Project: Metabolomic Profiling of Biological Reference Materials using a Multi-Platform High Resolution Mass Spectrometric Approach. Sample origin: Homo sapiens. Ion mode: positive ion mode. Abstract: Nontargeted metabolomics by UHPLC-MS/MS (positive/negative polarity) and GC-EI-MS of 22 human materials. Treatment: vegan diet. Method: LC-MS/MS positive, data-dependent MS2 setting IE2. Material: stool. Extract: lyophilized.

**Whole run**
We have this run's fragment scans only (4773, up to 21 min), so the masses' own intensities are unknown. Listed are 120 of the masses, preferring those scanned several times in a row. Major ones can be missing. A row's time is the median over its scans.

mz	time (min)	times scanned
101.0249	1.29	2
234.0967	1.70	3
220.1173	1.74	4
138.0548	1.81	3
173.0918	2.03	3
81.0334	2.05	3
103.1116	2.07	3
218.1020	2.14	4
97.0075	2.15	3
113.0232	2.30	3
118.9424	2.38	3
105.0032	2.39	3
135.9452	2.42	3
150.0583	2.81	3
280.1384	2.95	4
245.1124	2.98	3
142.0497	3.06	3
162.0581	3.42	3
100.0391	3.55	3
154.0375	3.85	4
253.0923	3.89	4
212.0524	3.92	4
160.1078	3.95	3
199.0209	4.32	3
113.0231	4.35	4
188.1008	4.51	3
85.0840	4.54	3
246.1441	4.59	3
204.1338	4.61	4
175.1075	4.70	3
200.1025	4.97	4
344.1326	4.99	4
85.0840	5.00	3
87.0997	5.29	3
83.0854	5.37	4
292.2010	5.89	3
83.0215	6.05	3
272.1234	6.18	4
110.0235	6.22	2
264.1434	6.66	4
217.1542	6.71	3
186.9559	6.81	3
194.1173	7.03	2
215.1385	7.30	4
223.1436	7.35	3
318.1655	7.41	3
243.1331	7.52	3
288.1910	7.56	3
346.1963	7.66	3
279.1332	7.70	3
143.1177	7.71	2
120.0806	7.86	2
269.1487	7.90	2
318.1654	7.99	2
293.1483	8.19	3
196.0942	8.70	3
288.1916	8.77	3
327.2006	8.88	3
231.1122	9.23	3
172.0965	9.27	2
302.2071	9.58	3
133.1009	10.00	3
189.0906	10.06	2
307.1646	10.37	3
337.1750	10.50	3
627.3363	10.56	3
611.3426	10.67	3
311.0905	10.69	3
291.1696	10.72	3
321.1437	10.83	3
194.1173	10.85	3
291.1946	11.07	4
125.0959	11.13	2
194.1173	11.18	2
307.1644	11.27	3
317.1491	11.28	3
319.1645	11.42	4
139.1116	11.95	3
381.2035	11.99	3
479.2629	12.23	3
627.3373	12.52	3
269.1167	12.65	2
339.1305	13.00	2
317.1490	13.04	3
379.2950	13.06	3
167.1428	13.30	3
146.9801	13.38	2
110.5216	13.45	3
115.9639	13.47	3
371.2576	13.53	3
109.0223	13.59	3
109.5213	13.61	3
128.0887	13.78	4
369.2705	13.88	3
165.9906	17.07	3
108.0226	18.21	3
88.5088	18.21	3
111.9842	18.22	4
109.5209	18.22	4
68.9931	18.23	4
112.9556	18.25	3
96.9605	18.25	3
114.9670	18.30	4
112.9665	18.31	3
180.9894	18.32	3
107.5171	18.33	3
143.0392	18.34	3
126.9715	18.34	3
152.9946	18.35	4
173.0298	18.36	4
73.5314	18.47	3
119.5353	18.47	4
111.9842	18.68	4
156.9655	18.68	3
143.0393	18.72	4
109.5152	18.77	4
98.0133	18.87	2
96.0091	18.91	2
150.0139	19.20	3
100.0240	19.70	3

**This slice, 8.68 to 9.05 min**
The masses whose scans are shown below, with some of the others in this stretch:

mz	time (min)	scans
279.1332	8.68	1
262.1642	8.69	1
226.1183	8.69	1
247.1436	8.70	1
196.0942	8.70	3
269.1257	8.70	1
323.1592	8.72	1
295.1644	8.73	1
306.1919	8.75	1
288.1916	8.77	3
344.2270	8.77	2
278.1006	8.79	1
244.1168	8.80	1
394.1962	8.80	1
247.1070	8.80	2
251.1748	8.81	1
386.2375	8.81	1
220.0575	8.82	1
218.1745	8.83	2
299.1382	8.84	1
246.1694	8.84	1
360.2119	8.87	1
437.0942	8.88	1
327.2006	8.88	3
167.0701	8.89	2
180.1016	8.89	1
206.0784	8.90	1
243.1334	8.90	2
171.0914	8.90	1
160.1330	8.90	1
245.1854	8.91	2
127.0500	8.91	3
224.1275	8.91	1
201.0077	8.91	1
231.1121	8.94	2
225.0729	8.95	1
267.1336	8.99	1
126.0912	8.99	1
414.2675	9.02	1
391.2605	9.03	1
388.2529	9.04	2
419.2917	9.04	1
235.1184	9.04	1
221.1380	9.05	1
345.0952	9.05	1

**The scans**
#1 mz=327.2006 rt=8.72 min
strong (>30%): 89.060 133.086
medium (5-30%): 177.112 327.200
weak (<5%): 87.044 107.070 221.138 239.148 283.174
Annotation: Ion formula C14H31O8+; adduct and structure open. Likely class: Organooxygen compounds.
Peaks:
- 89.060 = C4H9O2+
- 133.086 = C6H13O3+
- 177.112 = C8H17O4+
- 327.200 = C14H31O8+ (precursor)

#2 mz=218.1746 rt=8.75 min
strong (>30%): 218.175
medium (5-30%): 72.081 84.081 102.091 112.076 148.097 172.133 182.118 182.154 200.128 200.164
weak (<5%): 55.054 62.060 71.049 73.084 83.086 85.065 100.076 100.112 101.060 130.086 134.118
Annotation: Likely formula C11H23NO3 ([M+H]+, ion C11H24NO3+).
Candidates for C11H23NO3 [M+H]+, with the chance of each:
- 5-(6-hydroxyhexylamino)pentanoic acid, O=C(O)CCCCNCCCCCCO, p=0.25
- 8-(2-hydroxyethylamino)nonanoic acid, CC(CCCCCCC(=O)O)NCCO, p=0.06
- 6-(5-hydroxypentylamino)hexanoic acid, O=C(O)CCCCCNCCCCCO, p=0.04
- 8-(3-hydroxypropylamino)octanoic acid, O=C(O)CCCCCCCNCCCO, p=0.03
- none of these, p=0.62
Peaks:
- 55.054 = C4H7+
- 62.060 = C2H8NO+
- 71.049 = C4H7O+
- 72.081 = C4H10N+
- 83.086 = C6H11+
- 84.081 = C5H10N+
- 85.065 = C5H9O+
- 100.076 = C5H10NO+
- 100.112 = C6H14N+
- 101.060 = C5H9O2+
- 102.091 = C5H12NO+
- 112.076 = C6H10NO+
- 130.086 = C6H12NO2+ (C5H12O lost)
- 134.118 = C6H16NO2+ (C5H8O lost)
- 148.097 = C6H14NO3+ (C5H10 lost)
- 172.133 = C9H18NO2+ (C2H6O lost)
- 182.154 = C11H20NO+ (2 H2O lost)
- 200.164 = C11H22NO2+ (H2O lost)
- 218.175 = C11H24NO3+ (precursor)

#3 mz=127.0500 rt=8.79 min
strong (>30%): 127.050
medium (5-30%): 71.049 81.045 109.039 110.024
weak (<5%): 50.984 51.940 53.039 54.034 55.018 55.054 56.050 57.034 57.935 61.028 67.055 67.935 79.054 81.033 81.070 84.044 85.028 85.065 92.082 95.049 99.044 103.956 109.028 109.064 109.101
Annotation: Likely Thymine, Cc1cnc(O)nc1O (C5H6N2O2, [M+H]+). Likely class: Diazines.
Candidates for C5H6N2O2 [M+H]+, with the chance of each:
- Thymine, Cc1cnc(O)nc1O, p=0.86
- none of these, p=0.14
Peaks:
- 53.039 = C4H5+ (CH2N2O2 lost)
- 54.034 = C3H4N+ (C2H3NO2 lost)
- 55.018 = C3H3O+ (C2H4N2O lost)
- 55.054 = C4H7+ (CN2O2 lost)
- 56.050 = C3H6N+ (C2HNO2 lost)
- 57.034 = C3H5O+ (C2H2N2O lost)
- 61.028 = C2H5O2+ (C3H2N2 lost)
- 71.049 = C4H7O+ (CN2O lost)
- 81.045 = C4H5N2+ (CH2O2 lost)
- 84.044 = C4H6NO+ (HNCO lost)
- 85.028 = C4H5O2+ (CH2N2 lost)
- 109.039 = C5H5N2O+ (H2O lost)
- 110.024 = C5H4NO2+ (NH3 lost)
- 127.050 = C5H7N2O2+ (precursor)

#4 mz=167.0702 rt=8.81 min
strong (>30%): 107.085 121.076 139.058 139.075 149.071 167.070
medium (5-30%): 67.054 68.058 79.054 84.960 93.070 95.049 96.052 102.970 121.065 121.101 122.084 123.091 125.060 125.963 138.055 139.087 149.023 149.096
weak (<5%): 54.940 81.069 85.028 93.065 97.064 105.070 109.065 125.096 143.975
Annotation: Best ion formula, uncertain: C9H11O3+. This scan alone may not settle the call.

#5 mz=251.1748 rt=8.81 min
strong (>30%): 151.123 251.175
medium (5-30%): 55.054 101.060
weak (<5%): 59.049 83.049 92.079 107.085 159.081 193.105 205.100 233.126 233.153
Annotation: Ion formula C14H23N2O2+; adduct and structure open.
Peaks:
- 55.054 = C4H7+
- 83.049 = C5H7O+
- 101.060 = C5H9O2+
- 151.123 = C9H15N2+
- 251.175 = C14H23N2O2+ (precursor)

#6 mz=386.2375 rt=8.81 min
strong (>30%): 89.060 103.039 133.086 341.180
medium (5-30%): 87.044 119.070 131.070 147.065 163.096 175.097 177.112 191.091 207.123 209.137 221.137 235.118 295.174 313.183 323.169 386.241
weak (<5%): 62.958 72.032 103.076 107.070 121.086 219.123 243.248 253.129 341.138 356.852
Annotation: Likely formula C16H32O9 ([M+NH4]+, ion C16H36NO9+).
Candidates for C16H32O9 [M+NH4]+, with the chance of each:
- CCOC(=O)COCCOCCOCCOCCOCCOCCO, p=0.14
- none of these, p=0.86
Peaks:
- 87.044 = C4H7O2+
- 89.060 = C4H9O2+
- 103.039 = C4H7O3+
- 119.070 = C5H11O3+
- 131.070 = C6H11O3+
- 133.086 = C6H13O3+
- 147.065 = C6H11O4+
- 163.096 = C7H15O4+
- 175.097 = C8H15O4+
- 177.112 = C8H17O4+
- 191.091 = C8H15O5+
- 207.123 = C9H19O5+
- 209.137 = C9H21O5+
- 221.137 = C10H21O5+
- 295.174 = C13H27O7+ (C3H9NO2 lost)
- 323.169 = C14H27O8+
- 341.180 = C14H29O9+ (C2H7N lost)
- 386.241 = C16H36NO9+ (precursor)

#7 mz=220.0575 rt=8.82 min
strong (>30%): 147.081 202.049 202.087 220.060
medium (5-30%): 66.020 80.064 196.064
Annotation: Ion formula C9H11NNaO4+; adduct and structure open. Another ion of the same compound would help confirm this.

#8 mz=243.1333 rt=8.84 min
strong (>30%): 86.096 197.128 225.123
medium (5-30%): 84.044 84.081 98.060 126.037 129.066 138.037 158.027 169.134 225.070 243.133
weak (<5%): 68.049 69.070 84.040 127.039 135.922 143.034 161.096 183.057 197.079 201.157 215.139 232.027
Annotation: Ion formula C11H19N2O4+; adduct and structure open.
Peaks:
- 69.070 = C5H9+
- 84.044 = C4H6NO+
- 84.081 = C5H10N+
- 86.096 = C5H12N+
- 98.060 = C5H8NO+
- 129.066 = C5H9N2O2+
- 169.134 = C9H17N2O+ (C2H2O3 lost)
- 197.128 = C10H17N2O2+ (CH2O2 lost)
- 225.123 = C11H17N2O3+ (H2O lost)
- 243.133 = C11H19N2O4+ (precursor)

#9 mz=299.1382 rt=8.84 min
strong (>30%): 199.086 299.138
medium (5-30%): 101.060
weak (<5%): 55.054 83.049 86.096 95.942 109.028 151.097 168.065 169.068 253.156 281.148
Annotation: Best formula C17H18N2O3 as [M+H]+; not identified further.
Peaks:
- 55.054 = C4H7+
- 83.049 = C5H7O+
- 101.060 = C5H9O2+
- 168.065 = C8H10NO3+
- 199.086 = C12H11N2O+
- 299.138 = C17H19N2O3+ (precursor)

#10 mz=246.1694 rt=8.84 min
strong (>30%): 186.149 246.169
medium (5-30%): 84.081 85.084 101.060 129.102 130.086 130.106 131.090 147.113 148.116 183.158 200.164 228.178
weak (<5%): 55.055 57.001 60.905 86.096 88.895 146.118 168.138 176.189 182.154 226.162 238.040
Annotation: Ion formula C12H24NO4+; adduct and structure open. Likely class: Carboxylic acids and derivatives.
Peaks:
- 84.081 = C5H10N+
- 86.096 = C5H12N+
- 101.060 = C5H9O2+
- 130.086 = C6H12NO2+
- 146.118 = C7H16NO2+
- 168.138 = C10H18NO+ (C2H6O3 lost)
- 182.154 = C11H20NO+ (CH2O2 + H2O lost)
- 186.149 = C10H20NO2+ (C2H4O2 lost)
- 200.164 = C11H22NO2+ (CH2O2 lost)
- 246.169 = C12H24NO4+ (precursor)

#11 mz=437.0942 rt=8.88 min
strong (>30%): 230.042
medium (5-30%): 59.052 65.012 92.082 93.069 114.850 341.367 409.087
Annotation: Fragments with one fitting formula: 93.069 C7H9+. Tentative formulas, best first: C18H21N4O5S2+, score 0.15. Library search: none.

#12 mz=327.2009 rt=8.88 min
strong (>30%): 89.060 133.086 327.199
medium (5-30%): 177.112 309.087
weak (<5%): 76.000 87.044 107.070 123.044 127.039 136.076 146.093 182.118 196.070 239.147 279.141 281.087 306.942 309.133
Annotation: Best structure, with high confidence: heptaethylene glycol, OCCOCCOCCOCCOCCOCCOCCO (C14H30O8, [M+H]+).
Candidates for C14H30O8 [M+H]+, with the chance of each:
- heptaethylene glycol, OCCOCCOCCOCCOCCOCCOCCO, p=0.95
- none of these, p=0.05
Peaks:
- 89.060 = C4H9O2+ (piece *CCOCCO)
- 107.070 = C4H11O3+ (piece *OCCOCCO)
- 127.039 = C6H7O3+
- 133.086 = C6H13O3+ (piece *CCOCCOCCO)
- 177.112 = C8H17O4+ (piece *CCOCCOCCOCCO)
- 327.199 = C14H31O8+ (precursor)

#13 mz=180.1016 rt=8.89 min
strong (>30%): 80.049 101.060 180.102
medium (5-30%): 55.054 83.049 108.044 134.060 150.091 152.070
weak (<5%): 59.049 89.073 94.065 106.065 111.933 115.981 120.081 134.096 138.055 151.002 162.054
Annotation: Ion formula C10H14NO2+; adduct and structure open. May be an in-source fragment.
Peaks:
- 55.054 = C4H7+
- 59.049 = C3H7O+
- 80.049 = C5H6N+
- 83.049 = C5H7O+ (C5H7NO lost)
- 94.065 = C6H8N+ (C4H6O2 lost)
- 101.060 = C5H9O2+ (C5H5N lost)
- 108.044 = C6H6NO+ (C4H8O lost)
- 120.081 = C8H10N+ (C2H4O2 lost)
- 134.060 = C8H8NO+ (C2H6O lost)
- 138.055 = C7H8NO2+ (C3H6 lost)
- 150.091 = C9H12NO+ (CH2O lost)
- 152.070 = C8H10NO2+ (C2H4 lost)
- 180.102 = C10H14NO2+ (precursor)

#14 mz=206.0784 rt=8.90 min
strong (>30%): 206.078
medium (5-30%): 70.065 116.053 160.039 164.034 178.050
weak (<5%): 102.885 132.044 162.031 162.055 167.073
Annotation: Ion formula C9H13NNaO3+; adduct and structure open. Another ion of the same compound would help confirm this.

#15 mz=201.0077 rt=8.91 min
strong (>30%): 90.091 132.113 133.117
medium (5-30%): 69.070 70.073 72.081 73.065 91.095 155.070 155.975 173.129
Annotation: Formula: undetermined. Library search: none.

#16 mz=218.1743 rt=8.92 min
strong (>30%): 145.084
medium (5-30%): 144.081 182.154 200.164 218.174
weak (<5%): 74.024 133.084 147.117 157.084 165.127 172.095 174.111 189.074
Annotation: Ion formula C11H24NO3+; adduct and structure open. This scan alone may not settle the call. Some main peaks are unassigned, so the spectrum may be mixed.

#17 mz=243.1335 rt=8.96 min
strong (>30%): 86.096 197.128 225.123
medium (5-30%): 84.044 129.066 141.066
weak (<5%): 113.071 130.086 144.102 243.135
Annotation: Likely formula C11H18N2O4 ([M+H]+, ion C11H19N2O4+). Likely class: Carboxylic acids and derivatives.
Candidates for C11H18N2O4 [M+H]+, with the chance of each:
- 3-(5-butan-2-yl-3,6-dioxopiperazin-2-yl)propanoic acid, CCC(C)C1NC(=O)C(CCC(=O)O)NC1=O, p=0.06
- PyroglutamylIsoleucine, CCC(C)C(NC(=O)C1CCC(=O)N1)C(=O)O, p=0.06
- Pyroglutamylleucine, CC(C)CC(NC(=O)C1CCC(=O)N1)C(=O)O, p=0.05
- none of these, p=0.83
Peaks:
- 84.044 = C4H6NO+
- 86.096 = C5H12N+
- 129.066 = C5H9N2O2+
- 141.066 = C6H9N2O2+
- 197.128 = C10H17N2O2+ (CH2O2 lost)
- 225.123 = C11H17N2O3+ (H2O lost)
- 243.135 = C11H19N2O4+ (precursor)

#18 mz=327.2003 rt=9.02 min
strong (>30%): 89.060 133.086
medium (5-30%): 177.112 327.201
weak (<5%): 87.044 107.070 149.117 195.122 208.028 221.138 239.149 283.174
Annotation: Best structure, with high confidence: heptaethylene glycol, OCCOCCOCCOCCOCCOCCOCCO (C14H30O8, [M+H]+). Likely class: Organooxygen compounds.
Candidates for C14H30O8 [M+H]+, with the chance of each:
- heptaethylene glycol, OCCOCCOCCOCCOCCOCCOCCO, p=0.98
- none of these, p=0.02
Peaks:
- 89.060 = C4H9O2+ (piece *CCOCCO)
- 133.086 = C6H13O3+ (piece *CCOCCOCCO)
- 177.112 = C8H17O4+ (piece *CCOCCOCCOCCO)
- 327.201 = C14H31O8+ (precursor)

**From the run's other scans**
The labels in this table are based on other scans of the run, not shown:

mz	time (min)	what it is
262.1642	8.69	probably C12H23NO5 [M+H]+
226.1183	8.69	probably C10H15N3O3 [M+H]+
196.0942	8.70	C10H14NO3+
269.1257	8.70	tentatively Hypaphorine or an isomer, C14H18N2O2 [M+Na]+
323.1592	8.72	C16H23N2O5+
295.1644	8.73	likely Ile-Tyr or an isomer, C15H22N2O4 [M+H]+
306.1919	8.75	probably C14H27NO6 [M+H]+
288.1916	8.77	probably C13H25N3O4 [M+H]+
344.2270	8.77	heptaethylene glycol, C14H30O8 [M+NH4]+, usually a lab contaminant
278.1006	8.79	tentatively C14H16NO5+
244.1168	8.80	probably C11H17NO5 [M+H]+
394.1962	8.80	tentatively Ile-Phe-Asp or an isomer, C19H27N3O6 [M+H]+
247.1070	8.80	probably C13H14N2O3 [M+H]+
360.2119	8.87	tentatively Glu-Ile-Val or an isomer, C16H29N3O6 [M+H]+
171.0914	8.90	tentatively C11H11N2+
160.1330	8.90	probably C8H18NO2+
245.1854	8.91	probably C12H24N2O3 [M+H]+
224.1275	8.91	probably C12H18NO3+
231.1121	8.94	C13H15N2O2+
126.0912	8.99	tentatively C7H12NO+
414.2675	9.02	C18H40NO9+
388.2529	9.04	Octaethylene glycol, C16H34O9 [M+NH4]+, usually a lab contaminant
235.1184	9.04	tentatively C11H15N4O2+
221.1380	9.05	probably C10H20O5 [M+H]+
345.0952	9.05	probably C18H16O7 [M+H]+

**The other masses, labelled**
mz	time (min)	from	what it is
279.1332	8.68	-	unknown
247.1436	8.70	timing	probably [M+H]+ of the molecule that gives 269.1257 (tentatively Hypaphorine or an isomer)
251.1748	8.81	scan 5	C14H23N2O2+
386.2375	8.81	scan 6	probably C16H32O9 [M+NH4]+
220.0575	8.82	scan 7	probably C9H11NNaO4+
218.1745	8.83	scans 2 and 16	probably C11H23NO3 [M+H]+
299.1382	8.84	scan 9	probably C17H18N2O3 [M+H]+
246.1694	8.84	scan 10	C12H24NO4+
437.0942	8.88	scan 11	unknown
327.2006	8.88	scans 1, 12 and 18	heptaethylene glycol, C14H30O8 [M+H]+, usually a lab contaminant
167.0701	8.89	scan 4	tentatively C9H11O3+
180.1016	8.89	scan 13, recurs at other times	C10H14NO2+ (perhaps background, or a peak's tail)
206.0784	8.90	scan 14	probably C9H13NNaO3+
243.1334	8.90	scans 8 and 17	probably C11H18N2O4 [M+H]+
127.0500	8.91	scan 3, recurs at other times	likely Thymine, C5H6N2O2 [M+H]+ (perhaps background, or a peak's tail)
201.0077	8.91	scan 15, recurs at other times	unknown (perhaps background, or a peak's tail)
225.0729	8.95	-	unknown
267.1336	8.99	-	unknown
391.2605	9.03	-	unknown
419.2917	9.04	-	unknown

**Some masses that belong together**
- At 8.70 min, 2 masses probably come from one molecule, tentatively Hypaphorine or an isomer (C14H18N2O2): 269.1257 [M+Na]+ and 247.1436 [M+H]+.